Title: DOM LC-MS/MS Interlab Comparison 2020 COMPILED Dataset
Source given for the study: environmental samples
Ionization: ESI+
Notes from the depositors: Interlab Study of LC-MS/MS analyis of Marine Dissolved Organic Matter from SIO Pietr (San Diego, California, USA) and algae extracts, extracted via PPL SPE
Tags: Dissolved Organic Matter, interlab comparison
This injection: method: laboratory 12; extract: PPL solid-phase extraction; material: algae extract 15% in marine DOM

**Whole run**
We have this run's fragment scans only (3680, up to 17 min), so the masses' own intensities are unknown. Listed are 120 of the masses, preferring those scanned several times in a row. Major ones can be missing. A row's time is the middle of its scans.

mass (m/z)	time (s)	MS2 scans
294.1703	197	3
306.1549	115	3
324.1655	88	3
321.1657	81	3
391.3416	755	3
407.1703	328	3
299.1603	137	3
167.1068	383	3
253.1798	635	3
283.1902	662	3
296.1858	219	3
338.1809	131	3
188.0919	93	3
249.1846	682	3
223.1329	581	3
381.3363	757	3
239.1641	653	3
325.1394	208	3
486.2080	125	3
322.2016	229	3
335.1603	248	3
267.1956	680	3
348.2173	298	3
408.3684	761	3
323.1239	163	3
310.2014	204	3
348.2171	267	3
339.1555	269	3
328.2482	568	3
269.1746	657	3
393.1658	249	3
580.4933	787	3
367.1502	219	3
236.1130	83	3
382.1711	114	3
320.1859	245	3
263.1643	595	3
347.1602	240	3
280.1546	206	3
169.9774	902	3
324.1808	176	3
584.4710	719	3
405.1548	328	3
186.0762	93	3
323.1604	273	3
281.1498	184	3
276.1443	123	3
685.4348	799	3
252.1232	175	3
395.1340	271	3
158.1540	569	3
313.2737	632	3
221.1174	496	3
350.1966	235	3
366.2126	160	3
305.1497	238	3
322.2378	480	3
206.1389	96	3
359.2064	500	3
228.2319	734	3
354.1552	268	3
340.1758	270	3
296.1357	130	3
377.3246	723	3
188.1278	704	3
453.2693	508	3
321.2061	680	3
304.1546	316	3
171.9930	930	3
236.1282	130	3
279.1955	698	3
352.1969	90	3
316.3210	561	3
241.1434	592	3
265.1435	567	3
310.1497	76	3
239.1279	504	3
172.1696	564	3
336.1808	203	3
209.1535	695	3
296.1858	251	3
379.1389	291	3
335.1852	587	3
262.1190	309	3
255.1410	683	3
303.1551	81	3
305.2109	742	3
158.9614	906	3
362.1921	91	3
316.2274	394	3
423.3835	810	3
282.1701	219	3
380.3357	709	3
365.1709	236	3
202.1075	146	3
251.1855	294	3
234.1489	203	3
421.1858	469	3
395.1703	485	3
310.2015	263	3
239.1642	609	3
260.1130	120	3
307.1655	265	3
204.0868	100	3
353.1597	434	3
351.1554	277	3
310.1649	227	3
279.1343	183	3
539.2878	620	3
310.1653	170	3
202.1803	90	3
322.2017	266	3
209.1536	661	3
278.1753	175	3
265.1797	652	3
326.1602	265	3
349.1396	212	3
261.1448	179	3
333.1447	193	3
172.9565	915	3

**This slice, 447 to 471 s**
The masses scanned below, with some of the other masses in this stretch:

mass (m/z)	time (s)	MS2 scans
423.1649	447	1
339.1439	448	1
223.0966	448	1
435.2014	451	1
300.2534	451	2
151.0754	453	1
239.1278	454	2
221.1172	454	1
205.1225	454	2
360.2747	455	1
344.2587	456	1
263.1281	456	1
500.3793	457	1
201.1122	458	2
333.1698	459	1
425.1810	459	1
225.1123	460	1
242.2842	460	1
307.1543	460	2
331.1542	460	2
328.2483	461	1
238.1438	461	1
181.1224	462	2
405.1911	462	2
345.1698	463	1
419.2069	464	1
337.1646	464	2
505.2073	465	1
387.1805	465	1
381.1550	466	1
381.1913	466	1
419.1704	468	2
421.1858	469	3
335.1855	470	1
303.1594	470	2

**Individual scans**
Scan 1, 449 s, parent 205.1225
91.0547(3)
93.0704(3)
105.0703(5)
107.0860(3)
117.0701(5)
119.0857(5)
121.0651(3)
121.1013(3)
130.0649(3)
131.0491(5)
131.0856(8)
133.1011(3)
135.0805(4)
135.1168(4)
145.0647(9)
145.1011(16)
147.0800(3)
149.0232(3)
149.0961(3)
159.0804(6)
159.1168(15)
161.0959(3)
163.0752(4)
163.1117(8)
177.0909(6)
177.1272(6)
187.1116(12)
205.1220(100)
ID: Composition C13H17O2+; not identified further.
Fragment ions:
  m/z 91.0547 C7H7+
  m/z 93.0704 C7H9+
  m/z 105.0703 C8H9+
  m/z 107.0860 C8H11+ (C5H6O2 lost)
  m/z 117.0701 C9H9+ (C4H8O2 lost)
  m/z 119.0857 C9H11+ (C4H6O2 lost)
  m/z 121.0651 C8H9O+ (C5H8O lost)
  m/z 131.0491 C9H7O+ (C4H10O lost)
  m/z 131.0856 C10H11+ (C3H6O2 lost)
  m/z 135.0805 C9H11O+ (C4H6O lost)
  m/z 135.1168 C10H15+ (C3H2O2 lost)
  m/z 145.0647 C10H9O+ (C3H8O lost)
  m/z 145.1011 C11H13+ (C2H4O2 lost)
  m/z 147.0800 C10H11O+ (C3H6O lost)
  m/z 149.0961 C10H13O+ (C3H4O lost)
  m/z 159.0804 C11H11O+ (C2H6O lost)
  m/z 159.1168 C12H15+ (CH2O2 lost)
  m/z 161.0959 C11H13O+ (C2H4O lost)
  m/z 163.0752 C10H11O2+ (C3H6 lost)
  m/z 163.1117 C11H15O+ (C2H2O lost)
  m/z 177.0909 C11H13O2+ (C2H4 lost)
  m/z 177.1272 C12H17O+ (CO lost)
  m/z 187.1116 C13H15O+ (H2O lost)
  m/z 205.1220 precursor

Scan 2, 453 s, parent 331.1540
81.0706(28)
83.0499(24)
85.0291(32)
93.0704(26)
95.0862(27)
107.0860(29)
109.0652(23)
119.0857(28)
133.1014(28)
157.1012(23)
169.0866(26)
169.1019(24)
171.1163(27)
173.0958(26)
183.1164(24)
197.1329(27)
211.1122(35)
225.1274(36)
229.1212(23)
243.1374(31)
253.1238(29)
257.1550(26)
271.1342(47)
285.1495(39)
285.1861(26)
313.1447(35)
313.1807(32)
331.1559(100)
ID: Composition C19H23O5+; not identified further.
Fragment ions:
  m/z 81.0706 C6H9+
  m/z 83.0499 C5H7O+
  m/z 85.0291 C4H5O2+
  m/z 93.0704 C7H9+
  m/z 95.0862 C7H11+
  m/z 107.0860 C8H11+
  m/z 109.0652 C7H9O+
  m/z 119.0857 C9H11+
  m/z 157.1012 C12H13+
  m/z 169.0866 C9H13O3+
  m/z 169.1019 C13H13+
  m/z 173.0958 C12H13O+
  m/z 197.1329 C15H17+
  m/z 211.1122 C15H15O+
  m/z 225.1274 C16H17O+
  m/z 253.1238 C17H17O2+ (C2H6O3 lost)
  m/z 257.1550 C17H21O2+ (C2H2O3 lost)
  m/z 271.1342 C17H19O3+ (C2H4O2 lost)
  m/z 285.1495 C18H21O3+ (CH2O2 lost)
  m/z 313.1447 C19H21O4+ (H2O lost)
  m/z 331.1559 precursor

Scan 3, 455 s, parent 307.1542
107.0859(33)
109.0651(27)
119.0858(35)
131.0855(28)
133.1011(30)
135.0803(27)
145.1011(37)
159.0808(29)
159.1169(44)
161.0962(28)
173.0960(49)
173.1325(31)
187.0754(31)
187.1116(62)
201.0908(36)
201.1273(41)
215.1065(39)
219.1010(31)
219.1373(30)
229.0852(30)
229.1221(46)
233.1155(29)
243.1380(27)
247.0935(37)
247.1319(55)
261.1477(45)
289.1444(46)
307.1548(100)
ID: Composition C17H23O5+; not identified further.
Fragment ions:
  m/z 107.0859 C8H11+
  m/z 109.0651 C7H9O+
  m/z 119.0858 C9H11+
  m/z 131.0855 C10H11+
  m/z 135.0803 C9H11O+
  m/z 145.1011 C11H13+
  m/z 159.0808 C11H11O+
  m/z 159.1169 C12H15+
  m/z 161.0962 C11H13O+
  m/z 173.0960 C12H13O+
  m/z 173.1325 C13H17+
  m/z 187.0754 C12H11O2+
  m/z 187.1116 C13H15O+
  m/z 201.0908 C13H13O2+
  m/z 201.1273 C14H17O+
  m/z 215.1065 C14H15O2+ (C3H8O3 lost)
  m/z 229.1221 C15H17O2+ (C2H6O3 lost)
  m/z 243.1380 C16H19O2+ (CH2O2 + H2O lost)
  m/z 289.1444 C17H21O4+ (H2O lost)
  m/z 307.1548 precursor

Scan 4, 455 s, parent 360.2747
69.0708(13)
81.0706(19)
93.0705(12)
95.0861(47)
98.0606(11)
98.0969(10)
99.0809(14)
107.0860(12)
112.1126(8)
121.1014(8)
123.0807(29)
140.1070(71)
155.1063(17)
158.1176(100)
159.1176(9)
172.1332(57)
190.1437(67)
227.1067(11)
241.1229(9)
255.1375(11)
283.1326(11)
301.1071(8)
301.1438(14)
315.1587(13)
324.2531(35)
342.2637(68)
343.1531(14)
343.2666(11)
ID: Ion C19H38NO5+, likely [M+H]+ of C19H37NO5; structure open.
Fragment ions:
  m/z 69.0708 C5H9+
  m/z 81.0706 C6H9+
  m/z 93.0705 C7H9+
  m/z 95.0861 C7H11+
  m/z 98.0606 C5H8NO+
  m/z 98.0969 C6H12N+
  m/z 99.0809 C6H11O+
  m/z 107.0860 C8H11+
  m/z 112.1126 C7H14N+
  m/z 140.1070 C8H14NO+
  m/z 155.1063 C9H15O2+
  m/z 158.1176 C8H16NO2+
  m/z 159.1176 C12H15+
  m/z 172.1332 C9H18NO2+
  m/z 190.1437 C9H20NO3+
  m/z 342.2637 C19H36NO4+ (H2O lost)

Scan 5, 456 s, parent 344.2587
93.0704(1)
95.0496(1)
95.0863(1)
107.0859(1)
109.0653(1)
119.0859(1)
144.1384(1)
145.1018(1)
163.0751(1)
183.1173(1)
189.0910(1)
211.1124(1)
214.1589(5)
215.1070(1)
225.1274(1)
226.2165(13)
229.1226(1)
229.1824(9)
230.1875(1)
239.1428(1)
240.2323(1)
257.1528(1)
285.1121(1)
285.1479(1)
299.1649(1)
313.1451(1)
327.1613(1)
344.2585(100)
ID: Ion C22H34NO2+, likely [M+H]+ of C22H33NO2; structure open.
Fragment ions:
  m/z 93.0704 C7H9+
  m/z 95.0496 C6H7O+
  m/z 95.0863 C7H11+
  m/z 107.0859 C8H11+
  m/z 109.0653 C7H9O+
  m/z 119.0859 C9H11+
  m/z 144.1384 C8H18NO+
  m/z 145.1018 C11H13+
  m/z 163.0751 C10H11O2+
  m/z 183.1173 C14H15+
  m/z 189.0910 C12H13O2+
  m/z 214.1589 C15H20N+
  m/z 215.1070 C14H15O2+
  m/z 226.2165 C14H28NO+
  m/z 229.1226 C15H17O2+
  m/z 229.1824 C16H23N+•
  m/z 240.2323 C15H30NO+
  m/z 344.2585 precursor

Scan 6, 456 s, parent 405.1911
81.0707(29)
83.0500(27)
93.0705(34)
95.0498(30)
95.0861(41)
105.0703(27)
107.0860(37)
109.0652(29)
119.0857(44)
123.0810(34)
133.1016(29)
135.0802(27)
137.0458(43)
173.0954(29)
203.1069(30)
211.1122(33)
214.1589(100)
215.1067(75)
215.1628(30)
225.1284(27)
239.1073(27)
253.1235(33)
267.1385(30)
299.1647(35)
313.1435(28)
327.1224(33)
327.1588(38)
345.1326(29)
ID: Losses from the precursor: C6H12O6 to 225.1284. Low-mass fragments fit 119.0857 C9H11+, 109.0652 C7H9O+, 107.0860 C8H11+, 105.0703 C8H9+, 95.0861 C7H11+, 95.0498 C6H7O+, 93.0705 C7H9+, 81.0707 C6H9+.

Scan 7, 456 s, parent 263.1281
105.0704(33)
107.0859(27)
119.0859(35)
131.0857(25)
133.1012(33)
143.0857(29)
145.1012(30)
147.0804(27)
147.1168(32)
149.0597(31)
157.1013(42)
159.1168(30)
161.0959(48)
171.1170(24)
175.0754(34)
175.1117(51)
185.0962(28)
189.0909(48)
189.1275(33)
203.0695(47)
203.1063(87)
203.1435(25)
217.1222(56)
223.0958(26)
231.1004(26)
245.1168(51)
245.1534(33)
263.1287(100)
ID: Composition C15H19O4+; not identified further.
Fragment ions:
  m/z 105.0704 C8H9+
  m/z 107.0859 C8H11+
  m/z 119.0859 C9H11+
  m/z 131.0857 C10H11+
  m/z 143.0857 C11H11+
  m/z 145.1012 C11H13+
  m/z 147.0804 C10H11O+
  m/z 147.1168 C11H15+
  m/z 149.0597 C9H9O2+
  m/z 157.1013 C12H13+
  m/z 159.1168 C12H15+
  m/z 161.0959 C11H13O+
  m/z 171.1170 C13H15+ (C2H4O4 lost)
  m/z 175.0754 C11H11O2+ (C4H8O2 lost)
  m/z 175.1117 C12H15O+ (C3H4O3 lost)
  m/z 185.0962 C13H13O+ (C2H6O3 lost)
  m/z 189.0909 C12H13O2+ (C3H6O2 lost)
  m/z 189.1275 C13H17O+ (C2H2O3 lost)
  m/z 203.1063 C13H15O2+ (C2H4O2 lost)
  m/z 217.1222 C14H17O2+ (CH2O2 lost)
  m/z 263.1287 precursor

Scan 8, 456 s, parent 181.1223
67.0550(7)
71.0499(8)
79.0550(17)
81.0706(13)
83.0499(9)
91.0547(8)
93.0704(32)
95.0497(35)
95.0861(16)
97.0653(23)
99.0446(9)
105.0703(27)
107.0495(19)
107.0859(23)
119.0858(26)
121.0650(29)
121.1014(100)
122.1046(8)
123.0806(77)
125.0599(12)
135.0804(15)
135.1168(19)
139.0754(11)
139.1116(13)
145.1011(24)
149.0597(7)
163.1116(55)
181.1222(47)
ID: Composition C11H17O2+; not identified further.
Fragment ions:
  m/z 67.0550 C5H7+
  m/z 71.0499 C4H7O+
  m/z 79.0550 C6H7+
  m/z 81.0706 C6H9+
  m/z 83.0499 C5H7O+ (C6H10O lost)
  m/z 91.0547 C7H7+ (C4H10O2 lost)
  m/z 93.0704 C7H9+ (C4H8O2 lost)
  m/z 95.0497 C6H7O+ (C5H10O lost)
  m/z 95.0861 C7H11+ (C4H6O2 lost)
  m/z 97.0653 C6H9O+ (C5H8O lost)
  m/z 99.0446 C5H7O2+ (C6H10 lost)
  m/z 105.0703 C8H9+ (C3H8O2 lost)
  m/z 107.0495 C7H7O+ (C4H10O lost)
  m/z 107.0859 C8H11+ (C3H6O2 lost)
  m/z 119.0858 C9H11+ (C2H6O2 lost)
  m/z 121.0650 C8H9O+ (C3H8O lost)
  m/z 125.0599 C7H9O2+ (C4H8 lost)
  m/z 135.0804 C9H11O+ (C2H6O lost)
  m/z 135.1168 C10H15+ (CH2O2 lost)
  m/z 139.0754 C8H11O2+ (C3H6 lost)
  m/z 139.1116 C9H15O+ (C2H2O lost)
  m/z 145.1011 C11H13+ (2 H2O lost)
  m/z 163.1116 C11H15O+ (H2O lost)
  m/z 181.1222 precursor

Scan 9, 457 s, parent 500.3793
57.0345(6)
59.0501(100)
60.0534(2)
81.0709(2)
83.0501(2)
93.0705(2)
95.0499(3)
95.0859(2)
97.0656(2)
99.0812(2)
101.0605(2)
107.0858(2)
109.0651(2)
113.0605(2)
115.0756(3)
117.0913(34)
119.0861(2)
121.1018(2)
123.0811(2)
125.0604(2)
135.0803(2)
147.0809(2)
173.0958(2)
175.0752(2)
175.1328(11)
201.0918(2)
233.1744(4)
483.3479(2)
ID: Tentatively PPG (8), CC(O)COC(C)COC(C)COC(C)COC(C)COC(C)COC(C)COC(C)CO (C24H50O9, [M+NH4]+). Class: Organooxygen compounds.
Structure candidates for C24H50O9 [M+NH4]+, most likely first:
  PPG (8), CC(O)COC(C)COC(C)COC(C)COC(C)COC(C)COC(C)COC(C)CO (0.70)
  CC(O)COC(C)COC(C)COC(C)COCC(C)OCC(C)OCC(C)OCC(C)O (0.06)
  none of these (0.24)
Fragment ions:
  m/z 57.0345 C3H5O+
  m/z 59.0501 C3H7O+
  m/z 117.0913 C6H13O2+
  m/z 175.1328 C9H19O3+

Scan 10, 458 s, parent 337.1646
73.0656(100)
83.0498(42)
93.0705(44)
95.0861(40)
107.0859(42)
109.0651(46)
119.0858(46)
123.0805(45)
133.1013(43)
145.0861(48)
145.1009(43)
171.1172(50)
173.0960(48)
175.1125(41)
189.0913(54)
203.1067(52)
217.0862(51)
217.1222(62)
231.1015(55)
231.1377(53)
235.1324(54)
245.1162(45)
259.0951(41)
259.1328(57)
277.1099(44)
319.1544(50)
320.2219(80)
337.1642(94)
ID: Composition C18H25O6+; not identified further.
Fragment ions:
  m/z 73.0656 C4H9O+
  m/z 83.0498 C5H7O+
  m/z 93.0705 C7H9+
  m/z 95.0861 C7H11+
  m/z 107.0859 C8H11+
  m/z 109.0651 C7H9O+
  m/z 119.0858 C9H11+
  m/z 145.0861 C7H13O3+
  m/z 145.1009 C11H13+
  m/z 171.1172 C13H15+
  m/z 173.0960 C12H13O+
  m/z 175.1125 C12H15O+
  m/z 189.0913 C12H13O2+
  m/z 203.1067 C13H15O2+
  m/z 217.0862 C13H13O3+
  m/z 217.1222 C14H17O2+
  m/z 231.1015 C14H15O3+
  m/z 231.1377 C15H19O2+
  m/z 259.1328 C16H19O3+ (C2H6O3 lost)
  m/z 319.1544 C18H23O5+ (H2O lost)
  m/z 337.1642 precursor

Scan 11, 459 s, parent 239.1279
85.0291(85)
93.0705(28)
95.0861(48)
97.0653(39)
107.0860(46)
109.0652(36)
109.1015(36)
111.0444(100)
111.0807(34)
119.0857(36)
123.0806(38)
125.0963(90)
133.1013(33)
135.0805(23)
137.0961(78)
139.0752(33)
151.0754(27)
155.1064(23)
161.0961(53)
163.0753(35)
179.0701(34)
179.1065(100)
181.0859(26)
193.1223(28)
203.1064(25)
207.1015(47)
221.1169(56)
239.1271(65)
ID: Ion C13H19O4+, likely [M+H]+ of C13H18O4; structure open.
Fragment ions:
  m/z 85.0291 C4H5O2+
  m/z 93.0705 C7H9+
  m/z 95.0861 C7H11+
  m/z 97.0653 C6H9O+
  m/z 107.0860 C8H11+
  m/z 109.0652 C7H9O+
  m/z 109.1015 C8H13+
  m/z 111.0444 C6H7O2+
  m/z 111.0807 C7H11O+
  m/z 119.0857 C9H11+
  m/z 125.0963 C8H13O+
  m/z 135.0805 C9H11O+
  m/z 137.0961 C9H13O+
  m/z 139.0752 C8H11O2+
  m/z 151.0754 C9H11O2+ (C4H8O2 lost)
  m/z 155.1064 C9H15O2+ (C4H4O2 lost)
  m/z 161.0961 C11H13O+ (C2H6O3 lost)
  m/z 163.0753 C10H11O2+ (C3H8O2 lost)
  m/z 179.0701 C10H11O3+ (C3H8O lost)
  m/z 179.1065 C11H15O2+ (C2H4O2 lost)
  m/z 181.0859 C10H13O3+ (C3H6O lost)
  m/z 193.1223 C12H17O2+ (CH2O2 lost)
  m/z 203.1064 C13H15O2+ (2 H2O lost)
  m/z 207.1015 C12H15O3+ (CH4O lost)
  m/z 239.1271 precursor

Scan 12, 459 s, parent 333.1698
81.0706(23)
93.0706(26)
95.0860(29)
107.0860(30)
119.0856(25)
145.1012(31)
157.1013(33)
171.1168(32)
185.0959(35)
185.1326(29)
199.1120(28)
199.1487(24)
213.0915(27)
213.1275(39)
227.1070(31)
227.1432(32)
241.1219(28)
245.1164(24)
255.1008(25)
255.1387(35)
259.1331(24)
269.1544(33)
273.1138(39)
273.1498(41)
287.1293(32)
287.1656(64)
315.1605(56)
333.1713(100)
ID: Composition C19H25O5+; not identified further.
Fragment ions:
  m/z 81.0706 C6H9+
  m/z 93.0706 C7H9+
  m/z 95.0860 C7H11+
  m/z 107.0860 C8H11+
  m/z 119.0856 C9H11+
  m/z 145.1012 C11H13+
  m/z 157.1013 C12H13+
  m/z 171.1168 C13H15+
  m/z 185.0959 C13H13O+
  m/z 185.1326 C14H17+
  m/z 199.1120 C14H15O+
  m/z 199.1487 C15H19+
  m/z 213.0915 C14H13O2+
  m/z 213.1275 C15H17O+
  m/z 227.1070 C15H15O2+
  m/z 227.1432 C16H19O+
  m/z 255.1387 C17H19O2+ (C2H6O3 lost)
  m/z 259.1331 C16H19O3+ (C3H6O2 lost)
  m/z 269.1544 C18H21O2+ (CH2O2 + H2O lost)
  m/z 273.1138 C16H17O4+ (C3H8O lost)
  m/z 273.1498 C17H21O3+ (C2H4O2 lost)
  m/z 287.1293 C17H19O4+ (C2H6O lost)
  m/z 287.1656 C18H23O3+ (CH2O2 lost)
  m/z 315.1605 C19H23O4+ (H2O lost)
  m/z 333.1713 precursor

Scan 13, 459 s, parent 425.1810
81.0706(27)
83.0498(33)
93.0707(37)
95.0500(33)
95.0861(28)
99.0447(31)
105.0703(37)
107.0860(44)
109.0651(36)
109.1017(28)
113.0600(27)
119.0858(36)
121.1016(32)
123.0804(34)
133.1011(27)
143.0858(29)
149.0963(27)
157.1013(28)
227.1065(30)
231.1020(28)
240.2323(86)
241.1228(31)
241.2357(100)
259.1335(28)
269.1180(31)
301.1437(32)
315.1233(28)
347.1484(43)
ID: Ion C21H29O9+, likely [M+H]+ of C21H28O9; structure open.
Fragment ions:
  m/z 81.0706 C6H9+
  m/z 83.0498 C5H7O+
  m/z 93.0707 C7H9+
  m/z 95.0500 C6H7O+
  m/z 95.0861 C7H11+
  m/z 99.0447 C5H7O2+
  m/z 105.0703 C8H9+
  m/z 107.0860 C8H11+
  m/z 109.0651 C7H9O+
  m/z 109.1017 C8H13+
  m/z 113.0600 C6H9O2+
  m/z 119.0858 C9H11+
  m/z 143.0858 C11H11+
  m/z 149.0963 C10H13O+
  m/z 157.1013 C12H13+
  m/z 227.1065 C15H15O2+
  m/z 231.1020 C14H15O3+
  m/z 241.1228 C16H17O2+
  m/z 259.1335 C16H19O3+
  m/z 301.1437 C18H21O4+
  m/z 315.1233 C18H19O5+

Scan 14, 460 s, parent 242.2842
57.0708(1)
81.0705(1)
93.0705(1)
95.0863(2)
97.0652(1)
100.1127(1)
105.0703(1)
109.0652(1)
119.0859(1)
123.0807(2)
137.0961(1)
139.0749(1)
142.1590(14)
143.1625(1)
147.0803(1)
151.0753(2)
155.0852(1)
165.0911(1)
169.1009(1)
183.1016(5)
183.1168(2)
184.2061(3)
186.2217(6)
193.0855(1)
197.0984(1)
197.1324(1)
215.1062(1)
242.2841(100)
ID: Tentatively Tetrabutylammonium, CCCC[N+](CCCC)(CCCC)CCCC or a related isomer (C16H36N, [M]+).
Structure candidates for C16H36N [M]+, most likely first:
  Tetrabutylammonium, CCCC[N+](CCCC)(CCCC)CCCC (0.18)
  none of these (0.82)
Fragment ions:
  m/z 57.0708 C4H9+
  m/z 100.1127 C6H14N+
  m/z 142.1590 C9H20N+
  m/z 184.2061 C12H26N+ (C4H10 lost)
  m/z 186.2217 C12H28N+ (C4H8 lost)
  m/z 242.2841 precursor

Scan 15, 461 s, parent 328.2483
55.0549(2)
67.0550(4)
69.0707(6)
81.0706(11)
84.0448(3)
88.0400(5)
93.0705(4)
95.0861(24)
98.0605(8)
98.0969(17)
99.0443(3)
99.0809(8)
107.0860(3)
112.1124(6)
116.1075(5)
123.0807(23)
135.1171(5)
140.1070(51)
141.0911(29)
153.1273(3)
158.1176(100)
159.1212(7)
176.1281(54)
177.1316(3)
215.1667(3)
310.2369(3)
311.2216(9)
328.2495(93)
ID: [M+H]+ of C18H33NO4; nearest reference CC(C)CC1NC(=O)CCCCCCCC(C)OC(=O)CC1O, or a close isomer.
Fragment ions:
  m/z 107.0860 C8H11+
  m/z 112.1124 C7H14N+
  m/z 116.1075 C6H14NO+
  m/z 135.1171 C10H15+
  m/z 140.1070 C8H14NO+
  m/z 158.1176 C8H16NO2+
  m/z 176.1281 C8H18NO3+
  m/z 328.2495 precursor

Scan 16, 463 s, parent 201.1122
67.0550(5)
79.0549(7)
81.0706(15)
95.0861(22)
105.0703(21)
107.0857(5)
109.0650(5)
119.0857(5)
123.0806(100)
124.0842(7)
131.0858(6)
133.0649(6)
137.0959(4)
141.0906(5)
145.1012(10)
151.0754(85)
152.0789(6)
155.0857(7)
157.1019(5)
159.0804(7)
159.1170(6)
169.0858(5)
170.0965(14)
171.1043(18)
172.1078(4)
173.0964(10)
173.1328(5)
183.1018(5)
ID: Composition C10H17O4+; not identified further.
Fragment ions:
  m/z 67.0550 C5H7+
  m/z 79.0549 C6H7+
  m/z 81.0706 C6H9+
  m/z 95.0861 C7H11+
  m/z 105.0703 C8H9+
  m/z 107.0857 C8H11+ (C2H6O4 lost)
  m/z 109.0650 C7H9O+ (C3H8O3 lost)
  m/z 119.0857 C9H11+
  m/z 133.0649 C9H9O+
  m/z 137.0959 C9H13O+ (CH2O2 + H2O lost)
  m/z 141.0906 C8H13O2+ (C2H4O2 lost)
  m/z 151.0754 C9H11O2+
  m/z 169.0858 C9H13O3+ (CH4O lost)
  m/z 183.1018 C10H15O3+ (H2O lost)

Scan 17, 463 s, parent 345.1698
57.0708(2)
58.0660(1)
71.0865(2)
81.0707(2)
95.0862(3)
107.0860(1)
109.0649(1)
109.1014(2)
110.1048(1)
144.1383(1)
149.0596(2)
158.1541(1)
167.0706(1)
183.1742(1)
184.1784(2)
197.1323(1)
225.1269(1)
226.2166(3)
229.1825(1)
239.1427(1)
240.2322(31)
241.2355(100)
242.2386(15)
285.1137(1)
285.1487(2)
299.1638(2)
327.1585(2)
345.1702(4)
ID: Ion formula probably C20H25O5+. This scan alone may not settle the call. Much of the strong signal is not assigned to this ion.

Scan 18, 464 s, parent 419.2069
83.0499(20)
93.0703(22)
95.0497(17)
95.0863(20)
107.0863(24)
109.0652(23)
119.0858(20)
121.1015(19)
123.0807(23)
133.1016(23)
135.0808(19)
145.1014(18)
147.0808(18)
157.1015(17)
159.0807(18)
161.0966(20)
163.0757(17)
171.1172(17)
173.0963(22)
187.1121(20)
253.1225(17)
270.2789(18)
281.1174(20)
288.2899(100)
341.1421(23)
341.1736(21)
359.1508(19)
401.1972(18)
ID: Composition C23H31O7+; not identified further.
Fragment ions:
  m/z 83.0499 C5H7O+
  m/z 93.0703 C7H9+
  m/z 95.0497 C6H7O+
  m/z 95.0863 C7H11+
  m/z 107.0863 C8H11+
  m/z 109.0652 C7H9O+
  m/z 119.0858 C9H11+
  m/z 135.0808 C9H11O+
  m/z 145.1014 C11H13+
  m/z 147.0808 C10H11O+
  m/z 157.1015 C12H13+
  m/z 159.0807 C11H11O+
  m/z 161.0966 C11H13O+
  m/z 163.0757 C10H11O2+
  m/z 171.1172 C13H15+
  m/z 173.0963 C12H13O+
  m/z 187.1121 C13H15O+
  m/z 253.1225 C17H17O2+
  m/z 359.1508 C20H23O6+ (C3H8O lost)
  m/z 401.1972 C23H29O6+ (H2O lost)

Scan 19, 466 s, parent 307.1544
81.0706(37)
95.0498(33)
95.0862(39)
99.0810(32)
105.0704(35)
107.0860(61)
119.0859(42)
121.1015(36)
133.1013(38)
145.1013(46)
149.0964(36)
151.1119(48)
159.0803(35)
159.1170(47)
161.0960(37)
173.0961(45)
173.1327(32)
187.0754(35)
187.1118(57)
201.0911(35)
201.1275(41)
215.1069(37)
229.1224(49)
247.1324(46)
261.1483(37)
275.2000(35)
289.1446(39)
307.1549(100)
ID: Ion C17H23O5+, likely [M+H]+ of C17H22O5; structure open.
Fragment ions:
  m/z 81.0706 C6H9+
  m/z 95.0498 C6H7O+
  m/z 95.0862 C7H11+
  m/z 99.0810 C6H11O+
  m/z 105.0704 C8H9+
  m/z 107.0860 C8H11+
  m/z 119.0859 C9H11+
  m/z 145.1013 C11H13+
  m/z 149.0964 C10H13O+
  m/z 151.1119 C10H15O+
  m/z 159.0803 C11H11O+
  m/z 159.1170 C12H15+
  m/z 161.0960 C11H13O+
  m/z 173.0961 C12H13O+
  m/z 173.1327 C13H17+
  m/z 187.0754 C12H11O2+
  m/z 187.1118 C13H15O+
  m/z 201.0911 C13H13O2+
  m/z 201.1275 C14H17O+
  m/z 215.1069 C14H15O2+ (C3H8O3 lost)
  m/z 229.1224 C15H17O2+ (C2H6O3 lost)
  m/z 261.1483 C16H21O3+ (CH2O2 lost)
  m/z 289.1446 C17H21O4+ (H2O lost)
  m/z 307.1549 precursor

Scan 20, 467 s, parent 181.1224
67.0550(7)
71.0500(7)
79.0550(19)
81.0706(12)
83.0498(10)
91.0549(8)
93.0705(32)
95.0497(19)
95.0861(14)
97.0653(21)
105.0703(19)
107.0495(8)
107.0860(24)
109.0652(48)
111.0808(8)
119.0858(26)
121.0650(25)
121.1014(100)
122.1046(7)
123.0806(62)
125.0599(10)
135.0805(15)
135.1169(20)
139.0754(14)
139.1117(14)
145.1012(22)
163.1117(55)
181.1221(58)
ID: Composition C11H17O2+; not identified further.
Fragment ions:
  m/z 67.0550 C5H7+
  m/z 71.0500 C4H7O+
  m/z 79.0550 C6H7+
  m/z 81.0706 C6H9+
  m/z 83.0498 C5H7O+ (C6H10O lost)
  m/z 91.0549 C7H7+ (C4H10O2 lost)
  m/z 93.0705 C7H9+ (C4H8O2 lost)
  m/z 95.0497 C6H7O+ (C5H10O lost)
  m/z 95.0861 C7H11+ (C4H6O2 lost)
  m/z 97.0653 C6H9O+ (C5H8O lost)
  m/z 105.0703 C8H9+ (C3H8O2 lost)
  m/z 107.0495 C7H7O+ (C4H10O lost)
  m/z 107.0860 C8H11+ (C3H6O2 lost)
  m/z 109.0652 C7H9O+ (C4H8O lost)
  m/z 111.0808 C7H11O+ (C4H6O lost)
  m/z 119.0858 C9H11+ (C2H6O2 lost)
  m/z 121.0650 C8H9O+ (C3H8O lost)
  m/z 125.0599 C7H9O2+ (C4H8 lost)
  m/z 135.0805 C9H11O+ (C2H6O lost)
  m/z 135.1169 C10H15+ (CH2O2 lost)
  m/z 139.0754 C8H11O2+ (C3H6 lost)
  m/z 139.1117 C9H15O+ (C2H2O lost)
  m/z 145.1012 C11H13+ (2 H2O lost)
  m/z 163.1117 C11H15O+ (H2O lost)
  m/z 181.1221 precursor

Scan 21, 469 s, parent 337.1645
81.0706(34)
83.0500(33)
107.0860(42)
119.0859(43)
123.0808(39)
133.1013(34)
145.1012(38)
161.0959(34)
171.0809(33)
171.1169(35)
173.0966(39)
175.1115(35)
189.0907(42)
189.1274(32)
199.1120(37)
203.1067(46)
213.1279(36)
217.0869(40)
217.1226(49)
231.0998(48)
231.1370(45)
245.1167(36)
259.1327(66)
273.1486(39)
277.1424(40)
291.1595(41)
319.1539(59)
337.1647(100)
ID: Ion C18H25O6+, likely [M+H]+ of C18H24O6; structure open.
Fragment ions:
  m/z 81.0706 C6H9+
  m/z 83.0500 C5H7O+
  m/z 107.0860 C8H11+
  m/z 119.0859 C9H11+
  m/z 145.1012 C11H13+
  m/z 161.0959 C11H13O+
  m/z 171.0809 C12H11O+
  m/z 171.1169 C13H15+
  m/z 173.0966 C12H13O+
  m/z 175.1115 C12H15O+
  m/z 189.0907 C12H13O2+
  m/z 189.1274 C13H17O+
  m/z 199.1120 C14H15O+
  m/z 203.1067 C13H15O2+
  m/z 213.1279 C15H17O+
  m/z 217.0869 C13H13O3+
  m/z 217.1226 C14H17O2+
  m/z 273.1486 C17H21O3+ (CH2O2 + H2O lost)
  m/z 291.1595 C17H23O4+ (CH2O2 lost)
  m/z 319.1539 C18H23O5+ (H2O lost)
  m/z 337.1647 precursor

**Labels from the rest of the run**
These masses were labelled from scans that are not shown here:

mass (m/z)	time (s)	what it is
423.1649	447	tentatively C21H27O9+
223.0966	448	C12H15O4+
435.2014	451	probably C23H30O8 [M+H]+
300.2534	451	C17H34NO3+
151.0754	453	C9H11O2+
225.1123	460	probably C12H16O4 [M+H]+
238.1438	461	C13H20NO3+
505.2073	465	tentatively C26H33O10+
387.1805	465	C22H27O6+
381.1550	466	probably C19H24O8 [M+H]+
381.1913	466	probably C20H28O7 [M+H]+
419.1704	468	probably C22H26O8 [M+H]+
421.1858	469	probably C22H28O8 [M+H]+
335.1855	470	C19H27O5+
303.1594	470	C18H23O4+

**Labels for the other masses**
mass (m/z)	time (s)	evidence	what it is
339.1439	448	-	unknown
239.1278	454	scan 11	probably C13H18O4 [M+H]+
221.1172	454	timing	probably [M+H-H2O]+ of the molecule that gives 239.1278 (C13H18O4)
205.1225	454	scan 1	C13H17O2+
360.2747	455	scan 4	probably C19H37NO5 [M+H]+
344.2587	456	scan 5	probably C22H33NO2 [M+H]+
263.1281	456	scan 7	C15H19O4+
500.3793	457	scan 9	tentatively PPG (8), C24H50O9 [M+NH4]+, usually a lab contaminant
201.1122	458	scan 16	C10H17O4+
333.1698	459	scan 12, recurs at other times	C19H25O5+ (perhaps background, or a peak's tail)
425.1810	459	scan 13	probably C21H28O9 [M+H]+
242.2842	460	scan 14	tentatively Tetrabutylammonium or an isomer, C16H36N [M]+, usually a lab contaminant
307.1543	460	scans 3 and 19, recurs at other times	probably C17H22O5 [M+H]+ (perhaps background, or a peak's tail)
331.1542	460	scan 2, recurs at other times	C19H23O5+ (perhaps background, or a peak's tail)
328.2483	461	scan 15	tentatively CC(C)CC1NC(=O)CCCCCCCC(C)OC(=O)CC1O or an isomer, C18H33NO4 [M+H]+
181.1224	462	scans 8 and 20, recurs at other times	C11H17O2+ (perhaps background, or a peak's tail)
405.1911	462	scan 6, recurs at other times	unknown (perhaps background, or a peak's tail)
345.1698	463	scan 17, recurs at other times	tentatively C20H25O5+ (the spectrum may be mixed) (perhaps background, or a peak's tail)
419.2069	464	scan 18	C23H31O7+
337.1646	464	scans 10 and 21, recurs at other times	probably C18H24O6 [M+H]+ (perhaps background, or a peak's tail)

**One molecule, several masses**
- At 454 s, 2 masses probably come from one molecule, C13H18O4: 239.1278 [M+H]+ and 221.1172 [M+H-H2O]+.